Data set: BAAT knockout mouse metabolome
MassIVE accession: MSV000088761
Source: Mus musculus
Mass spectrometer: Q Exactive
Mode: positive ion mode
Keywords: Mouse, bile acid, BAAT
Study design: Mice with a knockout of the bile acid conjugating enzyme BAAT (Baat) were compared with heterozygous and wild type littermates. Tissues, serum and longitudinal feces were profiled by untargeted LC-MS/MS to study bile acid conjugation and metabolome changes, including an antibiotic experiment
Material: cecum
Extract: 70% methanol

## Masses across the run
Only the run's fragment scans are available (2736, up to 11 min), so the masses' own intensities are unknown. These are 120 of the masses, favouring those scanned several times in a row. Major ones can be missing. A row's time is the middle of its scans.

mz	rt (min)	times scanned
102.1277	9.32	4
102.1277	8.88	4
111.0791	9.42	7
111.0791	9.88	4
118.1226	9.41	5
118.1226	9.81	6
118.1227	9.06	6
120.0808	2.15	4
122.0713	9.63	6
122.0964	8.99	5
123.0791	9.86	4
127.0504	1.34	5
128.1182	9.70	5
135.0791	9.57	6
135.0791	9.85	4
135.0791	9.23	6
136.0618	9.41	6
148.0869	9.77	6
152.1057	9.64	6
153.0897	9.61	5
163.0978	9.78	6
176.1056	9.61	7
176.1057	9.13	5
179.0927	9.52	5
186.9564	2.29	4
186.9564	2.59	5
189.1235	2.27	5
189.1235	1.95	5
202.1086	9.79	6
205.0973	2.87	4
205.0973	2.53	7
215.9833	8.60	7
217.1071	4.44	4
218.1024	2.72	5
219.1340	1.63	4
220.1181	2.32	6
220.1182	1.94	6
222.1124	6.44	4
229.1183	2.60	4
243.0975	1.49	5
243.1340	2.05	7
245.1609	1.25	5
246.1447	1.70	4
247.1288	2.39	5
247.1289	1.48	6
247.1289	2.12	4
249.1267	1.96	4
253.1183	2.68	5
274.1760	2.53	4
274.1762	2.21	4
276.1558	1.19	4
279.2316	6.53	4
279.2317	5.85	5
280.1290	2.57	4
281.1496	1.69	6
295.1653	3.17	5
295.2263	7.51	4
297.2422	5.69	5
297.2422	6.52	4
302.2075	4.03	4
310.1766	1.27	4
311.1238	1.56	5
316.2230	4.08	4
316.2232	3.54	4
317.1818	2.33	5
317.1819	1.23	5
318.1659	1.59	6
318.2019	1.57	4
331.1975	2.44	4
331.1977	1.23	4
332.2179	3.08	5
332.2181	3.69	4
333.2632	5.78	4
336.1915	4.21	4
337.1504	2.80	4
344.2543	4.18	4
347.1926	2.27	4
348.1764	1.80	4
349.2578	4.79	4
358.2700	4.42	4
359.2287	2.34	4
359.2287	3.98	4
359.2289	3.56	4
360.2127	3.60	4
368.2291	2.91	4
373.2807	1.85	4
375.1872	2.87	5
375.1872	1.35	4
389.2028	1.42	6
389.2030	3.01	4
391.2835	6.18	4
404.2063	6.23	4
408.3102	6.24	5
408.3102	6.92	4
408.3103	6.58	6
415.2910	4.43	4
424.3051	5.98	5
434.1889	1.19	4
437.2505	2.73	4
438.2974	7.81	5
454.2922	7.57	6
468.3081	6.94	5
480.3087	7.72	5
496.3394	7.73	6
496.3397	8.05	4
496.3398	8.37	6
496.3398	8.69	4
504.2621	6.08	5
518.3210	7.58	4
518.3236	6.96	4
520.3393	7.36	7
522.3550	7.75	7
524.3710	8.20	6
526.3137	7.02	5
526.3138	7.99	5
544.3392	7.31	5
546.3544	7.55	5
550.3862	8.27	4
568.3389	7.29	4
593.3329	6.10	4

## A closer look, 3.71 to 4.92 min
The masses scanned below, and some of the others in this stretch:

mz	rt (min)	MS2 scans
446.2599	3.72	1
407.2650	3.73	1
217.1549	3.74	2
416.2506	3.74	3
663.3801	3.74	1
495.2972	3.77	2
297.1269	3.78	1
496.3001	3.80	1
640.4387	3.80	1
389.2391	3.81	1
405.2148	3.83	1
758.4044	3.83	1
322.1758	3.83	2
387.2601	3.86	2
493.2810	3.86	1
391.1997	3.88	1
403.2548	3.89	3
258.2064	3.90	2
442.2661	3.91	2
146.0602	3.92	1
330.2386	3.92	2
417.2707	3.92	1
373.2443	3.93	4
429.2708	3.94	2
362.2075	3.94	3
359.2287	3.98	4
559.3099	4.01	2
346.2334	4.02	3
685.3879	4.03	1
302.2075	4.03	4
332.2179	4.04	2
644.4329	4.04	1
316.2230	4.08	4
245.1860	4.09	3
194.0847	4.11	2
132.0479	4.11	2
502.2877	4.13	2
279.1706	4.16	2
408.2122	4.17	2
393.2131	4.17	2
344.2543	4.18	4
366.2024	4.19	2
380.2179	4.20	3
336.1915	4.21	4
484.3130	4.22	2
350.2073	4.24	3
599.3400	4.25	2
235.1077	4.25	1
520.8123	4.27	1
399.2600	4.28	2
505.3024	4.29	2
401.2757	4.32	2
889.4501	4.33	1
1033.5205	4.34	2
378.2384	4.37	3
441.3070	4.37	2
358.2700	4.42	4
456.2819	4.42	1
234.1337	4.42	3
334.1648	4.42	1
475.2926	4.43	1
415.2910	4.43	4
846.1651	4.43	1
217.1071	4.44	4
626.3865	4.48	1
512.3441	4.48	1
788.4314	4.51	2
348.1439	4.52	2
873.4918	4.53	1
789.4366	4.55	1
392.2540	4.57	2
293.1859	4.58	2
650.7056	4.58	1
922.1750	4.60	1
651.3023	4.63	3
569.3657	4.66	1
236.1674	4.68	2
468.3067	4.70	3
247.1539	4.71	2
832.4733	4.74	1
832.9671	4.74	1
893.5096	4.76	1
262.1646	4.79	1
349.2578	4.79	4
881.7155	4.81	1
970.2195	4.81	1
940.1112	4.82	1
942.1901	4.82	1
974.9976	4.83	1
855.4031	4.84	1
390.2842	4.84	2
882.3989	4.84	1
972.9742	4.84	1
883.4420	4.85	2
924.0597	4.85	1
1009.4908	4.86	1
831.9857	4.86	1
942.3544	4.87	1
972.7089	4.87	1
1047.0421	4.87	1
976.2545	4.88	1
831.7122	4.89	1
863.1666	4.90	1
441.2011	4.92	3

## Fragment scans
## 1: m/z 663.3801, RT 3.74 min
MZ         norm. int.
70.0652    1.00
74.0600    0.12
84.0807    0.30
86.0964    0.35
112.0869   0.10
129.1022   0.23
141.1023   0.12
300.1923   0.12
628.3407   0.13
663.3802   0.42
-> Small ions: 141.1023 C7H13N2O+, 129.1022 C6H13N2O+, 112.0869 C5H10N3+, 86.0964 C5H12N+, 84.0807 C5H10N+, 74.0600 C3H8NO+, 70.0652 C4H8N+. Candidate ion formulas, none certain: C30H55N4O12+, score 0.09. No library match.

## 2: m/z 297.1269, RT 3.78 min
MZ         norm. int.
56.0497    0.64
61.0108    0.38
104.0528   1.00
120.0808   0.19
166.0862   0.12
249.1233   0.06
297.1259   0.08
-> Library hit: H-Met-Phe-OH; C14H20N2O3S; [M+H]+; c1ccc(CC(NC(=O)C(N)CCSC)C(=O)O)cc1.
Assigned peaks: 56.0497 C3H6N+; 61.0108 C2H5S+; 104.0528 C4H10NS+; 120.0808 C8H10N+ phenylalanine immonium; 166.0862 C9H12NO2+; 249.1233 C13H17N2O3+ (CH4S lost); 297.1259 C14H21N2O3S+ precursor

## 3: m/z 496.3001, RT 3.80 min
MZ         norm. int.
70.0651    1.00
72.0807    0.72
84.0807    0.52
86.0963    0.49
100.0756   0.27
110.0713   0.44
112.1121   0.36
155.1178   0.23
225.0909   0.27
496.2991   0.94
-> Likely formula C28H38N4O4 ([M+H]+, ion C28H39N4O4+). The selected precursor is its M+1 isotope peak.

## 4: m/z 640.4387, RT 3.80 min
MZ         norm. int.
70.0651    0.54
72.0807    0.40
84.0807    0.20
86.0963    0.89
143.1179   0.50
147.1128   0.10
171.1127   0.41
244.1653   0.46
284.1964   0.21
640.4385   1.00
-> Likely formula C31H57N7O7 ([M+H]+, ion C31H58N7O7+).
Assigned peaks: 70.0651 C4H8N+; 72.0807 C4H10N+; 84.0807 C5H10N+; 86.0963 C5H12N+; 143.1179 C7H15N2O+; 147.1128 C6H15N2O2+; 171.1127 C8H15N2O2+; 244.1653 C11H22N3O3+; 284.1964 C14H26N3O3+; 640.4385 C31H58N7O7+ precursor

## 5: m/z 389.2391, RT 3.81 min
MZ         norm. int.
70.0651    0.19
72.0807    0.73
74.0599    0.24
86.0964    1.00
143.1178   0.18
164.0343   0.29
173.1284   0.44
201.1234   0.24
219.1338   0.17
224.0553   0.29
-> Tentative composition C17H33N4O6+.
Assigned peaks: 70.0651 C4H8N+; 72.0807 C4H10N+; 74.0599 C3H8NO+; 86.0964 C5H12N+; 143.1178 C7H15N2O+; 164.0343 C8H6NO3+; 173.1284 C8H17N2O2+; 201.1234 C9H17N2O3+; 219.1338 C9H19N2O4+

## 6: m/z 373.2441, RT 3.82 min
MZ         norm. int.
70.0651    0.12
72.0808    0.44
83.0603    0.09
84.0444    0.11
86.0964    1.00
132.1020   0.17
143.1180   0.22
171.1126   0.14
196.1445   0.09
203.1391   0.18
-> Likely formula C17H32N4O5 ([M+H]+, ion C17H33N4O5+).
Assigned peaks: 70.0651 C4H8N+; 72.0808 C4H10N+; 83.0603 C4H7N2+; 84.0444 C4H6NO+; 86.0964 C5H12N+; 132.1020 C6H14NO2+; 143.1180 C7H15N2O+; 171.1126 C8H15N2O2+; 196.1445 C10H18N3O+; 203.1391 C9H19N2O3+

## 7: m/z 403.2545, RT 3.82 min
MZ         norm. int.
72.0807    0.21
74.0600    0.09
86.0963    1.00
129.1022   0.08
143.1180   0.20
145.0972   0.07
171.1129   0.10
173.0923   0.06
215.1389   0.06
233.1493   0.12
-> Likely formula C18H34N4O6 ([M+H]+, ion C18H35N4O6+).
Assigned peaks: 72.0807 C4H10N+; 74.0600 C3H8NO+; 86.0963 C5H12N+; 129.1022 C6H13N2O+; 143.1180 C7H15N2O+; 145.0972 C6H13N2O2+; 171.1129 C8H15N2O2+; 173.0923 C7H13N2O3+; 215.1389 C10H19N2O3+; 233.1493 C10H21N2O4+

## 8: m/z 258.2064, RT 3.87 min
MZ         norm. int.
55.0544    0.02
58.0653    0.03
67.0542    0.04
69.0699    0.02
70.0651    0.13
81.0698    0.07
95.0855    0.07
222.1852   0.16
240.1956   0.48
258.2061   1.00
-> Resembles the [M+H]+ spectrum of swainsonine (OC1CN2CCCC(O)C2C1O, m/z 174.1125); the precursor differs by +C6H12. Likely C14H27NO3, observed as [M+H]+. Treat the relationship as a lead only.
Assigned peaks: 67.0542 C5H7+; 69.0699 C5H9+; 70.0651 C4H8N+; 81.0698 C6H9+; 222.1852 C14H24NO+ (2 H2O lost); 240.1956 C14H26NO2+ (H2O lost); 258.2061 C14H28NO3+ precursor

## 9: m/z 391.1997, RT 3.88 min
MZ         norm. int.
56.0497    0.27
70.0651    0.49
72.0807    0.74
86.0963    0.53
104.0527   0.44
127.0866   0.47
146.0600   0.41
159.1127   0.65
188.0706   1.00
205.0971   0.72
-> Likely formula C19H26N4O5 ([M+H]+, ion C19H27N4O5+).
Assigned peaks: 56.0497 C3H6N+; 70.0651 C4H8N+; 72.0807 C4H10N+; 86.0963 C5H12N+; 127.0866 C6H11N2O+; 146.0600 C9H8NO+; 159.1127 C7H15N2O2+; 188.0706 C11H10NO2+; 205.0971 C11H13N2O2+
Candidates for C19H26N4O5 [M+H]+, with the chance of each: 0.21 CC(C)C(N)C(=O)NC(CO)C(=O)NC(Cc1c[nH]c2ccccc12)C(=O)O; 0.03 CC(C)C(NC(=O)C(N)CO)C(=O)NC(Cc1c[nH]c2ccccc12)C(=O)O; 0.76 none of these

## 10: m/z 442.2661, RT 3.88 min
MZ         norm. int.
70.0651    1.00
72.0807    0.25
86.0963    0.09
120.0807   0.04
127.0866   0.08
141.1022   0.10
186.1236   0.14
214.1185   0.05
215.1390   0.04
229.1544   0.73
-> Likely formula C20H35N5O6 ([M+H]+, ion C20H36N5O6+).
Assigned peaks: 70.0651 C4H8N+; 72.0807 C4H10N+; 86.0963 C5H12N+; 120.0807 C8H10N+; 127.0866 C6H11N2O+; 141.1022 C7H13N2O+; 186.1236 C8H16N3O2+; 214.1185 C9H16N3O3+; 215.1390 C10H19N2O3+; 229.1544 C11H21N2O3+
Candidates for C20H35N5O6 [M+H]+, with the chance of each: 0.10 CCC(C)C(NC(=O)C1CCCN1C(=O)C(NC(=O)C(N)CC(N)=O)C(C)C)C(=O)O (in silico); 0.05 CC(C)CC(NC(=O)C1CCCN1C(=O)C(NC(=O)C(N)CC(N)=O)C(C)C)C(=O)O (in silico); 0.85 none of these

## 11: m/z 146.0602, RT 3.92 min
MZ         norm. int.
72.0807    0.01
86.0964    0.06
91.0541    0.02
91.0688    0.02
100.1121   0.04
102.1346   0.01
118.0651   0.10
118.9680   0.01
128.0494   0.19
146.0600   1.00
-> Composition C9H8NO+; not identified further. Class: Indoles and derivatives. May be an in-source fragment.
Assigned peaks: 91.0541 C7H7+ (C2HNO lost); 118.0651 C8H8N+ (CO lost); 128.0494 C9H6N+ (H2O lost); 146.0600 C9H8NO+ precursor

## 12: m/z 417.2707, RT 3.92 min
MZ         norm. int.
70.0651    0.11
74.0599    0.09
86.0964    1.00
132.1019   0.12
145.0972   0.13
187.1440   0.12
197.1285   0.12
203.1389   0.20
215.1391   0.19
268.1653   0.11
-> Likely formula C19H36N4O6 ([M+H]+, ion C19H37N4O6+).
Assigned peaks: 70.0651 C4H8N+; 74.0599 C3H8NO+; 86.0964 C5H12N+; 132.1019 C6H14NO2+; 145.0972 C6H13N2O2+; 187.1440 C9H19N2O2+; 197.1285 C10H17N2O2+; 203.1389 C9H19N2O3+; 215.1391 C10H19N2O3+; 268.1653 C13H22N3O3+

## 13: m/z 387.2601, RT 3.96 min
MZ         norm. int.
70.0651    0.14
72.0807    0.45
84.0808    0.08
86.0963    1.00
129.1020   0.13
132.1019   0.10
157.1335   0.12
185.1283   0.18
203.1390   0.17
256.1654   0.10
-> Likely formula C18H34N4O5 ([M+H]+, ion C18H35N4O5+).
Assigned peaks: 70.0651 C4H8N+; 72.0807 C4H10N+; 84.0808 C5H10N+; 86.0963 C5H12N+; 129.1020 C6H13N2O+; 132.1019 C6H14NO2+; 157.1335 C8H17N2O+; 185.1283 C9H17N2O2+; 203.1390 C9H19N2O3+; 256.1654 C12H22N3O3+
Candidates for C18H34N4O5 [M+H]+, with the chance of each: 0.05 CCC(C)C(N)C(=O)NC(C)C(=O)NC(C)C(=O)NC(C(=O)O)C(C)CC; 0.04 CC(C)CC(N)C(=O)NC(C)C(=O)NC(C)C(=O)NC(CC(C)C)C(=O)O (in silico); 0.04 CC(C)CC(NC(=O)C(C)NC(=O)C(CC(C)C)NC(=O)C(C)N)C(=O)O; 0.87 none of these

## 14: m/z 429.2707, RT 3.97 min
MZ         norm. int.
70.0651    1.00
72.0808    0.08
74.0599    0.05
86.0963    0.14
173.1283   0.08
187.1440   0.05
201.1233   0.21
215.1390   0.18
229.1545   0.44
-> Likely formula C20H36N4O6 ([M+H]+, ion C20H37N4O6+).
Assigned peaks: 70.0651 C4H8N+; 72.0808 C4H10N+; 74.0599 C3H8NO+; 86.0963 C5H12N+; 173.1283 C8H17N2O2+; 187.1440 C9H19N2O2+; 201.1233 C9H17N2O3+; 215.1390 C10H19N2O3+; 229.1545 C11H21N2O3+
Candidates for C20H36N4O6 [M+H]+, with the chance of each: 0.09 CCC(C)C(NC(=O)C1CCCN1C(=O)C(NC(=O)C(N)C(C)O)C(C)C)C(=O)O (in silico); 0.03 CC(C)CC(NC(=O)C1CCCN1C(=O)C(NC(=O)C(N)C(C)O)C(C)C)C(=O)O (in silico); 0.88 none of these

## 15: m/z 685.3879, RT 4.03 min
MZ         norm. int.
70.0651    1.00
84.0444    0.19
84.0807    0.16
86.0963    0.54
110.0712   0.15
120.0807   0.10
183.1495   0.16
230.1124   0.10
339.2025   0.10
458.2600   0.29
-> Tentative composition C30H53N8O10+.
Assigned peaks: 70.0651 C4H8N+; 84.0444 C4H6NO+; 84.0807 C5H10N+; 86.0963 C5H12N+; 110.0712 C5H8N3+; 120.0807 C8H10N+; 183.1495 C10H19N2O+; 230.1124 C7H14N6O3+•; 458.2600 C20H36N5O7+

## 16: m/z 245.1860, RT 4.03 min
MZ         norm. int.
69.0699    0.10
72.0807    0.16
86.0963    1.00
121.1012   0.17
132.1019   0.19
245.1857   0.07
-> Likely formula C12H24N2O3 ([M+H]+, ion C12H25N2O3+).
Assigned peaks: 69.0699 C5H9+; 72.0807 C4H10N+; 86.0963 C5H12N+; 121.1012 C9H13+; 132.1019 C6H14NO2+; 245.1857 C12H25N2O3+ precursor
Candidates for C12H24N2O3 [M+H]+, with the chance of each: 0.06 Isoleucylisoleucine, CCC(C)C(N)C(=O)NC(C(=O)O)C(C)CC; 0.05 Leucylleucine, CC(C)CC(N)C(=O)NC(CC(C)C)C(=O)O; 0.05 H-Leu-Ile-OH, CCC(C)C(NC(=O)C(N)CC(C)C)C(=O)O; 0.04 H-Ile-Leu-OH, CCC(C)C(N)C(=O)NC(CC(C)C)C(=O)O; 0.80 none of these

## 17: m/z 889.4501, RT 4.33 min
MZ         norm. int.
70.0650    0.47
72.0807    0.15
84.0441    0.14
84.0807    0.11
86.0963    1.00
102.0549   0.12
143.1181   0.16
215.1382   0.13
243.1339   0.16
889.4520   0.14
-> Tentative composition C38H65N8O16+.
Assigned peaks: 70.0650 C4H8N+; 72.0807 C4H10N+; 84.0441 C4H6NO+; 84.0807 C5H10N+; 86.0963 C5H12N+; 102.0549 C4H8NO2+; 143.1181 C7H15N2O+; 215.1382 C10H19N2O3+; 243.1339 C11H19N2O4+; 889.4520 C38H65N8O16+ precursor

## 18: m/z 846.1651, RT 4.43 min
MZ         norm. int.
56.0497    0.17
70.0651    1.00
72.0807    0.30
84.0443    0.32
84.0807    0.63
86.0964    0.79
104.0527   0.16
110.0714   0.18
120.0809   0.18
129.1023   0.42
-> Small ions: 129.1023 C6H13N2O+, 120.0809 C8H10N+, 110.0714 C5H8N3+, 86.0964 C5H12N+, 84.0807 C5H10N+, 84.0443 C4H6NO+, 72.0807 C4H10N+, 70.0651 C4H8N+, 56.0497 C3H6N+. No confident formula. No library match.

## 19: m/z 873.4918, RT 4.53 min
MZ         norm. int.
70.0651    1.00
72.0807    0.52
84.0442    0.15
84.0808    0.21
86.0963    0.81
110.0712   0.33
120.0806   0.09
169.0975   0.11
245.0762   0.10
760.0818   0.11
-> Tentative composition C39H69N8O14+.
Assigned peaks: 70.0651 C4H8N+; 72.0807 C4H10N+; 84.0442 C4H6NO+; 84.0808 C5H10N+; 86.0963 C5H12N+; 110.0712 C5H8N3+; 120.0806 C8H10N+; 169.0975 C8H13N2O2+; 245.0762 C9H13N2O6+

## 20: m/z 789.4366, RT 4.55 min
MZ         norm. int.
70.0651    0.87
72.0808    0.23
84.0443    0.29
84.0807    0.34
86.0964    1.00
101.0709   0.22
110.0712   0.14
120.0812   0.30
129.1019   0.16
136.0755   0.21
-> Tentative composition C37H58N9O10+. The selected precursor is its M+1 isotope peak.

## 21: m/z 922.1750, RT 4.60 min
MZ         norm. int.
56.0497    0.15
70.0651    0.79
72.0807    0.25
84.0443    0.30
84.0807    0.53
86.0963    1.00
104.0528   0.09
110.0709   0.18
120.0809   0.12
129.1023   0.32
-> Small ions: 129.1023 C6H13N2O+, 120.0809 C8H10N+, 110.0709 C5H8N3+, 86.0963 C5H12N+, 84.0807 C5H10N+, 84.0443 C4H6NO+, 72.0807 C4H10N+, 70.0651 C4H8N+, 56.0497 C3H6N+. No confident formula. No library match.

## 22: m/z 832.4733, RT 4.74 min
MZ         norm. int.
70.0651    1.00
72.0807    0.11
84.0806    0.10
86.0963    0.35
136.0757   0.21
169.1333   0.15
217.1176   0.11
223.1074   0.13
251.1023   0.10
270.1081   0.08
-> Small ions: 169.1333 C9H17N2O+, 136.0757 C8H10NO+, 86.0963 C5H12N+, 84.0806 C5H10N+, 72.0807 C4H10N+, 70.0651 C4H8N+. No confident formula. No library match.

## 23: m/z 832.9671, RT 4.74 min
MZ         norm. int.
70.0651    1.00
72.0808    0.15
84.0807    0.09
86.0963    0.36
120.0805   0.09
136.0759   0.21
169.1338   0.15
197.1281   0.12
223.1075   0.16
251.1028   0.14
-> Small ions: 169.1338 C9H17N2O+, 136.0759 C8H10NO+, 120.0805 C8H10N+, 86.0963 C5H12N+, 84.0807 C5H10N+, 72.0808 C4H10N+, 70.0651 C4H8N+. No confident formula. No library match.

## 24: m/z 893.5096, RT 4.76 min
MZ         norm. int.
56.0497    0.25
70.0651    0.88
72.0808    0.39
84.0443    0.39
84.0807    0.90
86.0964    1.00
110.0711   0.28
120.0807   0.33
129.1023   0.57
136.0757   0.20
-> Small ions: 136.0757 C8H10NO+, 129.1023 C6H13N2O+, 120.0807 C8H10N+, 110.0711 C5H8N3+, 86.0964 C5H12N+, 84.0807 C5H10N+, 84.0443 C4H6NO+, 72.0808 C4H10N+, 70.0651 C4H8N+, 56.0497 C3H6N+. No confident formula. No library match.

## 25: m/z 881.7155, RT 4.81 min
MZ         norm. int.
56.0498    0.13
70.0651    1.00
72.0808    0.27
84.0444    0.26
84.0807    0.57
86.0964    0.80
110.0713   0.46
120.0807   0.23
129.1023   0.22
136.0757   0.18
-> Small ions: 136.0757 C8H10NO+, 129.1023 C6H13N2O+, 120.0807 C8H10N+, 110.0713 C5H8N3+, 86.0964 C5H12N+, 84.0807 C5H10N+, 84.0444 C4H6NO+, 72.0808 C4H10N+, 70.0651 C4H8N+, 56.0498 C3H6N+. No confident formula. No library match.

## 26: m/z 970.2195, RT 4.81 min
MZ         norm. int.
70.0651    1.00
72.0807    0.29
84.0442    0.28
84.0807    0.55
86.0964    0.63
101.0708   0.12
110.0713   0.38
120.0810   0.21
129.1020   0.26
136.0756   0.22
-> Small ions: 136.0756 C8H10NO+, 129.1020 C6H13N2O+, 120.0810 C8H10N+, 110.0713 C5H8N3+, 101.0708 C4H9N2O+, 86.0964 C5H12N+, 84.0807 C5H10N+, 84.0442 C4H6NO+, 72.0807 C4H10N+, 70.0651 C4H8N+. No confident formula. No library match.

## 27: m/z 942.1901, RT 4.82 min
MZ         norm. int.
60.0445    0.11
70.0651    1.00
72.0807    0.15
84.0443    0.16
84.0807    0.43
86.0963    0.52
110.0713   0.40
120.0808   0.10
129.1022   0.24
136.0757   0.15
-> Small ions: 136.0757 C8H10NO+, 129.1022 C6H13N2O+, 120.0808 C8H10N+, 110.0713 C5H8N3+, 86.0963 C5H12N+, 84.0807 C5H10N+, 84.0443 C4H6NO+, 72.0807 C4H10N+, 70.0651 C4H8N+, 60.0445 C2H6NO+. No confident formula. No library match.

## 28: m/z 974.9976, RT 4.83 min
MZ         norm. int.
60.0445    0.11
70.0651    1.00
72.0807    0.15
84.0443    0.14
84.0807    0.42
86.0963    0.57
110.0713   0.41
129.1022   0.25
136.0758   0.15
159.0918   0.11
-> Small ions: 159.0918 C10H11N2+, 136.0758 C8H10NO+, 129.1022 C6H13N2O+, 110.0713 C5H8N3+, 86.0963 C5H12N+, 84.0807 C5H10N+, 84.0443 C4H6NO+, 72.0807 C4H10N+, 70.0651 C4H8N+, 60.0445 C2H6NO+. No confident formula. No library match.

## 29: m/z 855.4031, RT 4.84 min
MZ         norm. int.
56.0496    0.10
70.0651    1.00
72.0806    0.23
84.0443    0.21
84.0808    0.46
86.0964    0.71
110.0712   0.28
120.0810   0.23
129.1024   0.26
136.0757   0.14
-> Small ions: 136.0757 C8H10NO+, 129.1024 C6H13N2O+, 120.0810 C8H10N+, 110.0712 C5H8N3+, 86.0964 C5H12N+, 84.0808 C5H10N+, 84.0443 C4H6NO+, 72.0806 C4H10N+, 70.0651 C4H8N+, 56.0496 C3H6N+. No confident formula. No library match.

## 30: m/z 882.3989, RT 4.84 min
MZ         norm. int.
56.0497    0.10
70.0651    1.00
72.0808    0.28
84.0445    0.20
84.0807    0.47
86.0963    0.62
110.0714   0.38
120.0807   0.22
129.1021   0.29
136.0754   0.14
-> Tentative composition C48H57N4O12+. The selected precursor is its M+1 isotope peak.

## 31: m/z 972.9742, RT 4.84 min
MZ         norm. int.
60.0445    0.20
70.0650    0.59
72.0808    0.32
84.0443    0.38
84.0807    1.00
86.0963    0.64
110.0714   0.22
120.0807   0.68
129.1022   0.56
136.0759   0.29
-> Small ions: 136.0759 C8H10NO+, 129.1022 C6H13N2O+, 120.0807 C8H10N+, 110.0714 C5H8N3+, 86.0963 C5H12N+, 84.0807 C5H10N+, 84.0443 C4H6NO+, 72.0808 C4H10N+, 70.0650 C4H8N+, 60.0445 C2H6NO+. No confident formula. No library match.

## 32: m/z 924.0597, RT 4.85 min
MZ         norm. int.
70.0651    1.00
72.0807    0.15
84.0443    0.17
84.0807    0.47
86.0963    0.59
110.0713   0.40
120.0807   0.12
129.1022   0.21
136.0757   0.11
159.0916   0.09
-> Small ions: 159.0916 C10H11N2+, 136.0757 C8H10NO+, 129.1022 C6H13N2O+, 120.0807 C8H10N+, 110.0713 C5H8N3+, 86.0963 C5H12N+, 84.0807 C5H10N+, 84.0443 C4H6NO+, 72.0807 C4H10N+, 70.0651 C4H8N+. No confident formula. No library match.

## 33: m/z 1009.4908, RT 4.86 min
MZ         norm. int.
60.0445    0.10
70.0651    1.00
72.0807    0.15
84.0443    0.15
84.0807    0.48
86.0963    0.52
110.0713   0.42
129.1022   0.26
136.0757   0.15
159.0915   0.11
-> Small ions: 159.0915 C10H11N2+, 136.0757 C8H10NO+, 129.1022 C6H13N2O+, 110.0713 C5H8N3+, 86.0963 C5H12N+, 84.0807 C5H10N+, 84.0443 C4H6NO+, 72.0807 C4H10N+, 70.0651 C4H8N+, 60.0445 C2H6NO+. No confident formula. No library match.

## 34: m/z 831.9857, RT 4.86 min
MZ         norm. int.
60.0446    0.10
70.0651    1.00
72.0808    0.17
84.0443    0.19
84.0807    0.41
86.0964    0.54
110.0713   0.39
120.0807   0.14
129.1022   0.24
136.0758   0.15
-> Small ions: 136.0758 C8H10NO+, 129.1022 C6H13N2O+, 120.0807 C8H10N+, 110.0713 C5H8N3+, 86.0964 C5H12N+, 84.0807 C5H10N+, 84.0443 C4H6NO+, 72.0808 C4H10N+, 70.0651 C4H8N+, 60.0446 C2H6NO+. No confident formula. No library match.

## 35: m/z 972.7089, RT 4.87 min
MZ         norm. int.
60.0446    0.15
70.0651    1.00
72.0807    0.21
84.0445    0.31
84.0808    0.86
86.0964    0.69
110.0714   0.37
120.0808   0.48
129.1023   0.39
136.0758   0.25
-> Small ions: 136.0758 C8H10NO+, 129.1023 C6H13N2O+, 120.0808 C8H10N+, 110.0714 C5H8N3+, 86.0964 C5H12N+, 84.0808 C5H10N+, 84.0445 C4H6NO+, 72.0807 C4H10N+, 70.0651 C4H8N+, 60.0446 C2H6NO+. No confident formula. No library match.

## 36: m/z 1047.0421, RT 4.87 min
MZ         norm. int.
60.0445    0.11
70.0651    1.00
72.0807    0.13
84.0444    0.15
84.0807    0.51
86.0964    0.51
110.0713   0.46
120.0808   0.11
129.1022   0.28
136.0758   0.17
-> Small ions: 136.0758 C8H10NO+, 129.1022 C6H13N2O+, 120.0808 C8H10N+, 110.0713 C5H8N3+, 86.0964 C5H12N+, 84.0807 C5H10N+, 84.0444 C4H6NO+, 72.0807 C4H10N+, 70.0651 C4H8N+, 60.0445 C2H6NO+. No confident formula. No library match.

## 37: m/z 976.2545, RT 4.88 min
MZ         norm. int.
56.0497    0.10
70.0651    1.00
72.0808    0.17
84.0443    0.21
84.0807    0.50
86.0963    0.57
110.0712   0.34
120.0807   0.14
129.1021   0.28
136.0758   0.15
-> Small ions: 136.0758 C8H10NO+, 129.1021 C6H13N2O+, 120.0807 C8H10N+, 110.0712 C5H8N3+, 86.0963 C5H12N+, 84.0807 C5H10N+, 84.0443 C4H6NO+, 72.0808 C4H10N+, 70.0651 C4H8N+, 56.0497 C3H6N+. No confident formula. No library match.

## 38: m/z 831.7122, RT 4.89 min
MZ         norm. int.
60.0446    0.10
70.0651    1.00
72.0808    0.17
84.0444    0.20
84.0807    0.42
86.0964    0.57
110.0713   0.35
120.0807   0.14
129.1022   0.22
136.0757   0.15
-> Small ions: 136.0757 C8H10NO+, 129.1022 C6H13N2O+, 120.0807 C8H10N+, 110.0713 C5H8N3+, 86.0964 C5H12N+, 84.0807 C5H10N+, 84.0444 C4H6NO+, 72.0808 C4H10N+, 70.0651 C4H8N+, 60.0446 C2H6NO+. No confident formula. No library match.

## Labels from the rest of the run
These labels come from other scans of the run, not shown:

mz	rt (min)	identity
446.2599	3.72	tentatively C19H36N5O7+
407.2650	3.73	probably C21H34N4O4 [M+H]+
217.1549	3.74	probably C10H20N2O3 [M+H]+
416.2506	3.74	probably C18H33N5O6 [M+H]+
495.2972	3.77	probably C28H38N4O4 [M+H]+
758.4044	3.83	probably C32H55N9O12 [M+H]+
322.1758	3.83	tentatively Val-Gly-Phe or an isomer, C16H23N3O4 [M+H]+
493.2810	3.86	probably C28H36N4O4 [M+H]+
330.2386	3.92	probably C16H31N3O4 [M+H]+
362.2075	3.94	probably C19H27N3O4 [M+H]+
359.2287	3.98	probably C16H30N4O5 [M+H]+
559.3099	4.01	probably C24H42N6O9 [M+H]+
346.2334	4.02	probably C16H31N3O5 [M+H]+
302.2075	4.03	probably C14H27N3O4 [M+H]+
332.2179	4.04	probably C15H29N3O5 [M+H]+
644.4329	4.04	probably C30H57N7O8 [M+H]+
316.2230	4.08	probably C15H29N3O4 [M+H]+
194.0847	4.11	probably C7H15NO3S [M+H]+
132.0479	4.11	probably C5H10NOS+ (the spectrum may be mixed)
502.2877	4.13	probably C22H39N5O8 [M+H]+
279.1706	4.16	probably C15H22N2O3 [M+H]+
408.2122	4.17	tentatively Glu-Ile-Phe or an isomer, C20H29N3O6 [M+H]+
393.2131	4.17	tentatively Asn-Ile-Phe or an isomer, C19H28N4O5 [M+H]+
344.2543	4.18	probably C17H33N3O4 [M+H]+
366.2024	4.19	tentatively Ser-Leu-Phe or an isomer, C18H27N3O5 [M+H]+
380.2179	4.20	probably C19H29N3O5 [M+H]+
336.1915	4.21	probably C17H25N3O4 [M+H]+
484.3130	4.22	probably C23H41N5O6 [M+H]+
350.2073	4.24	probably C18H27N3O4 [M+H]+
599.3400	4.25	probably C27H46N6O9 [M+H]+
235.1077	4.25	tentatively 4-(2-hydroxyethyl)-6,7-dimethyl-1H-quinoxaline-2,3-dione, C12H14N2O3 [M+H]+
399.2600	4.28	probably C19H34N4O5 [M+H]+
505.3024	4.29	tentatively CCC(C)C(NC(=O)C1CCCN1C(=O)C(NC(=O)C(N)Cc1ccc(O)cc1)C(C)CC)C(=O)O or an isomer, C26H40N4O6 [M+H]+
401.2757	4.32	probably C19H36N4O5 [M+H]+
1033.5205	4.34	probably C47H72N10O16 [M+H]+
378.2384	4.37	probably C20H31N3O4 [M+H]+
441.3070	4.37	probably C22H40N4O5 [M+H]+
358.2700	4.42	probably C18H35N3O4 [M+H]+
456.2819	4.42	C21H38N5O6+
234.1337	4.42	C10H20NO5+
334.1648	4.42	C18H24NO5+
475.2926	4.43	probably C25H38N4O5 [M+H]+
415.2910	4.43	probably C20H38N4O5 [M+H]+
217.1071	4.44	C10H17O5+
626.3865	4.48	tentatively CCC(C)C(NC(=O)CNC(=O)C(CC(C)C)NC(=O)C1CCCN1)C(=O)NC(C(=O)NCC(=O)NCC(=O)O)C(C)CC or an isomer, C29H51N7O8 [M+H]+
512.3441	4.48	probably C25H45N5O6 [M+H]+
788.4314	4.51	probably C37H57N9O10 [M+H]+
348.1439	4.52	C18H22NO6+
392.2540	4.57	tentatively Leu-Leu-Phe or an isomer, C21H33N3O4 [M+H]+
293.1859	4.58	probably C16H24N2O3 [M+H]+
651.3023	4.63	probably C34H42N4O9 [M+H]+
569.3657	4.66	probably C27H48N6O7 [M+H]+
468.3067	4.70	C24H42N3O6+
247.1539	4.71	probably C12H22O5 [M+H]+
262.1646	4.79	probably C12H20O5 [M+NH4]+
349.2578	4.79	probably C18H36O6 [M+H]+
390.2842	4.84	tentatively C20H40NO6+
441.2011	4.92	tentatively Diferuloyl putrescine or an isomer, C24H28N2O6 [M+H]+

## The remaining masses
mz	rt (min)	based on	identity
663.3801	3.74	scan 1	not assigned
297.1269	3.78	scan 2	putatively H-Met-Phe-OH, C14H20N2O3S [M+H]+
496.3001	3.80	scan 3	perhaps an isotope peak of C28H39N4O4+
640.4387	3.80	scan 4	probably C31H57N7O7 [M+H]+
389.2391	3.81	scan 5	tentatively C17H33N4O6+
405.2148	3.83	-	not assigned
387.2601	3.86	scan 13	probably C18H34N4O5 [M+H]+
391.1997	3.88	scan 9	probably C19H26N4O5 [M+H]+
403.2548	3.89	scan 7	probably C18H34N4O6 [M+H]+
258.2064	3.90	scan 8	probably C14H27NO3 [M+H]+
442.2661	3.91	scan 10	probably C20H35N5O6 [M+H]+
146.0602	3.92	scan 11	C9H8NO+
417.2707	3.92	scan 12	probably C19H36N4O6 [M+H]+
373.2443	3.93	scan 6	probably C17H32N4O5 [M+H]+
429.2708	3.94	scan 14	probably C20H36N4O6 [M+H]+
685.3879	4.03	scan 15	tentatively C30H53N8O10+
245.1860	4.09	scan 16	probably C12H24N2O3 [M+H]+
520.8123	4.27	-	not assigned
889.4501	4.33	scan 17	tentatively C38H65N8O16+
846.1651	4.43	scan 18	not assigned
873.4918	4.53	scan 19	tentatively C39H69N8O14+
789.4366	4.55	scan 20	perhaps an isotope peak of C37H58N9O10+
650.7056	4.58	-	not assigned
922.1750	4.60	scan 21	not assigned
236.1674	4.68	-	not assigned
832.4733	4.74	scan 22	not assigned
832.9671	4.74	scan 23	not assigned
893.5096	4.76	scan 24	not assigned
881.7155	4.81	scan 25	not assigned
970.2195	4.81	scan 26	not assigned
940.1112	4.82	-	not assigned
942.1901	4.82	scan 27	not assigned
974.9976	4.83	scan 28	not assigned
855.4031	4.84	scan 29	not assigned
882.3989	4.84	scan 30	perhaps an isotope peak of C48H57N4O12+
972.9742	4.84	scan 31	not assigned
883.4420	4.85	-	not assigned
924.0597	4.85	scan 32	not assigned
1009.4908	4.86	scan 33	not assigned
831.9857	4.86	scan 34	not assigned
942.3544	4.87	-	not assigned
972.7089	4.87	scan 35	not assigned
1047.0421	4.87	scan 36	not assigned
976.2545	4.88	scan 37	not assigned
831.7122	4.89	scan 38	not assigned
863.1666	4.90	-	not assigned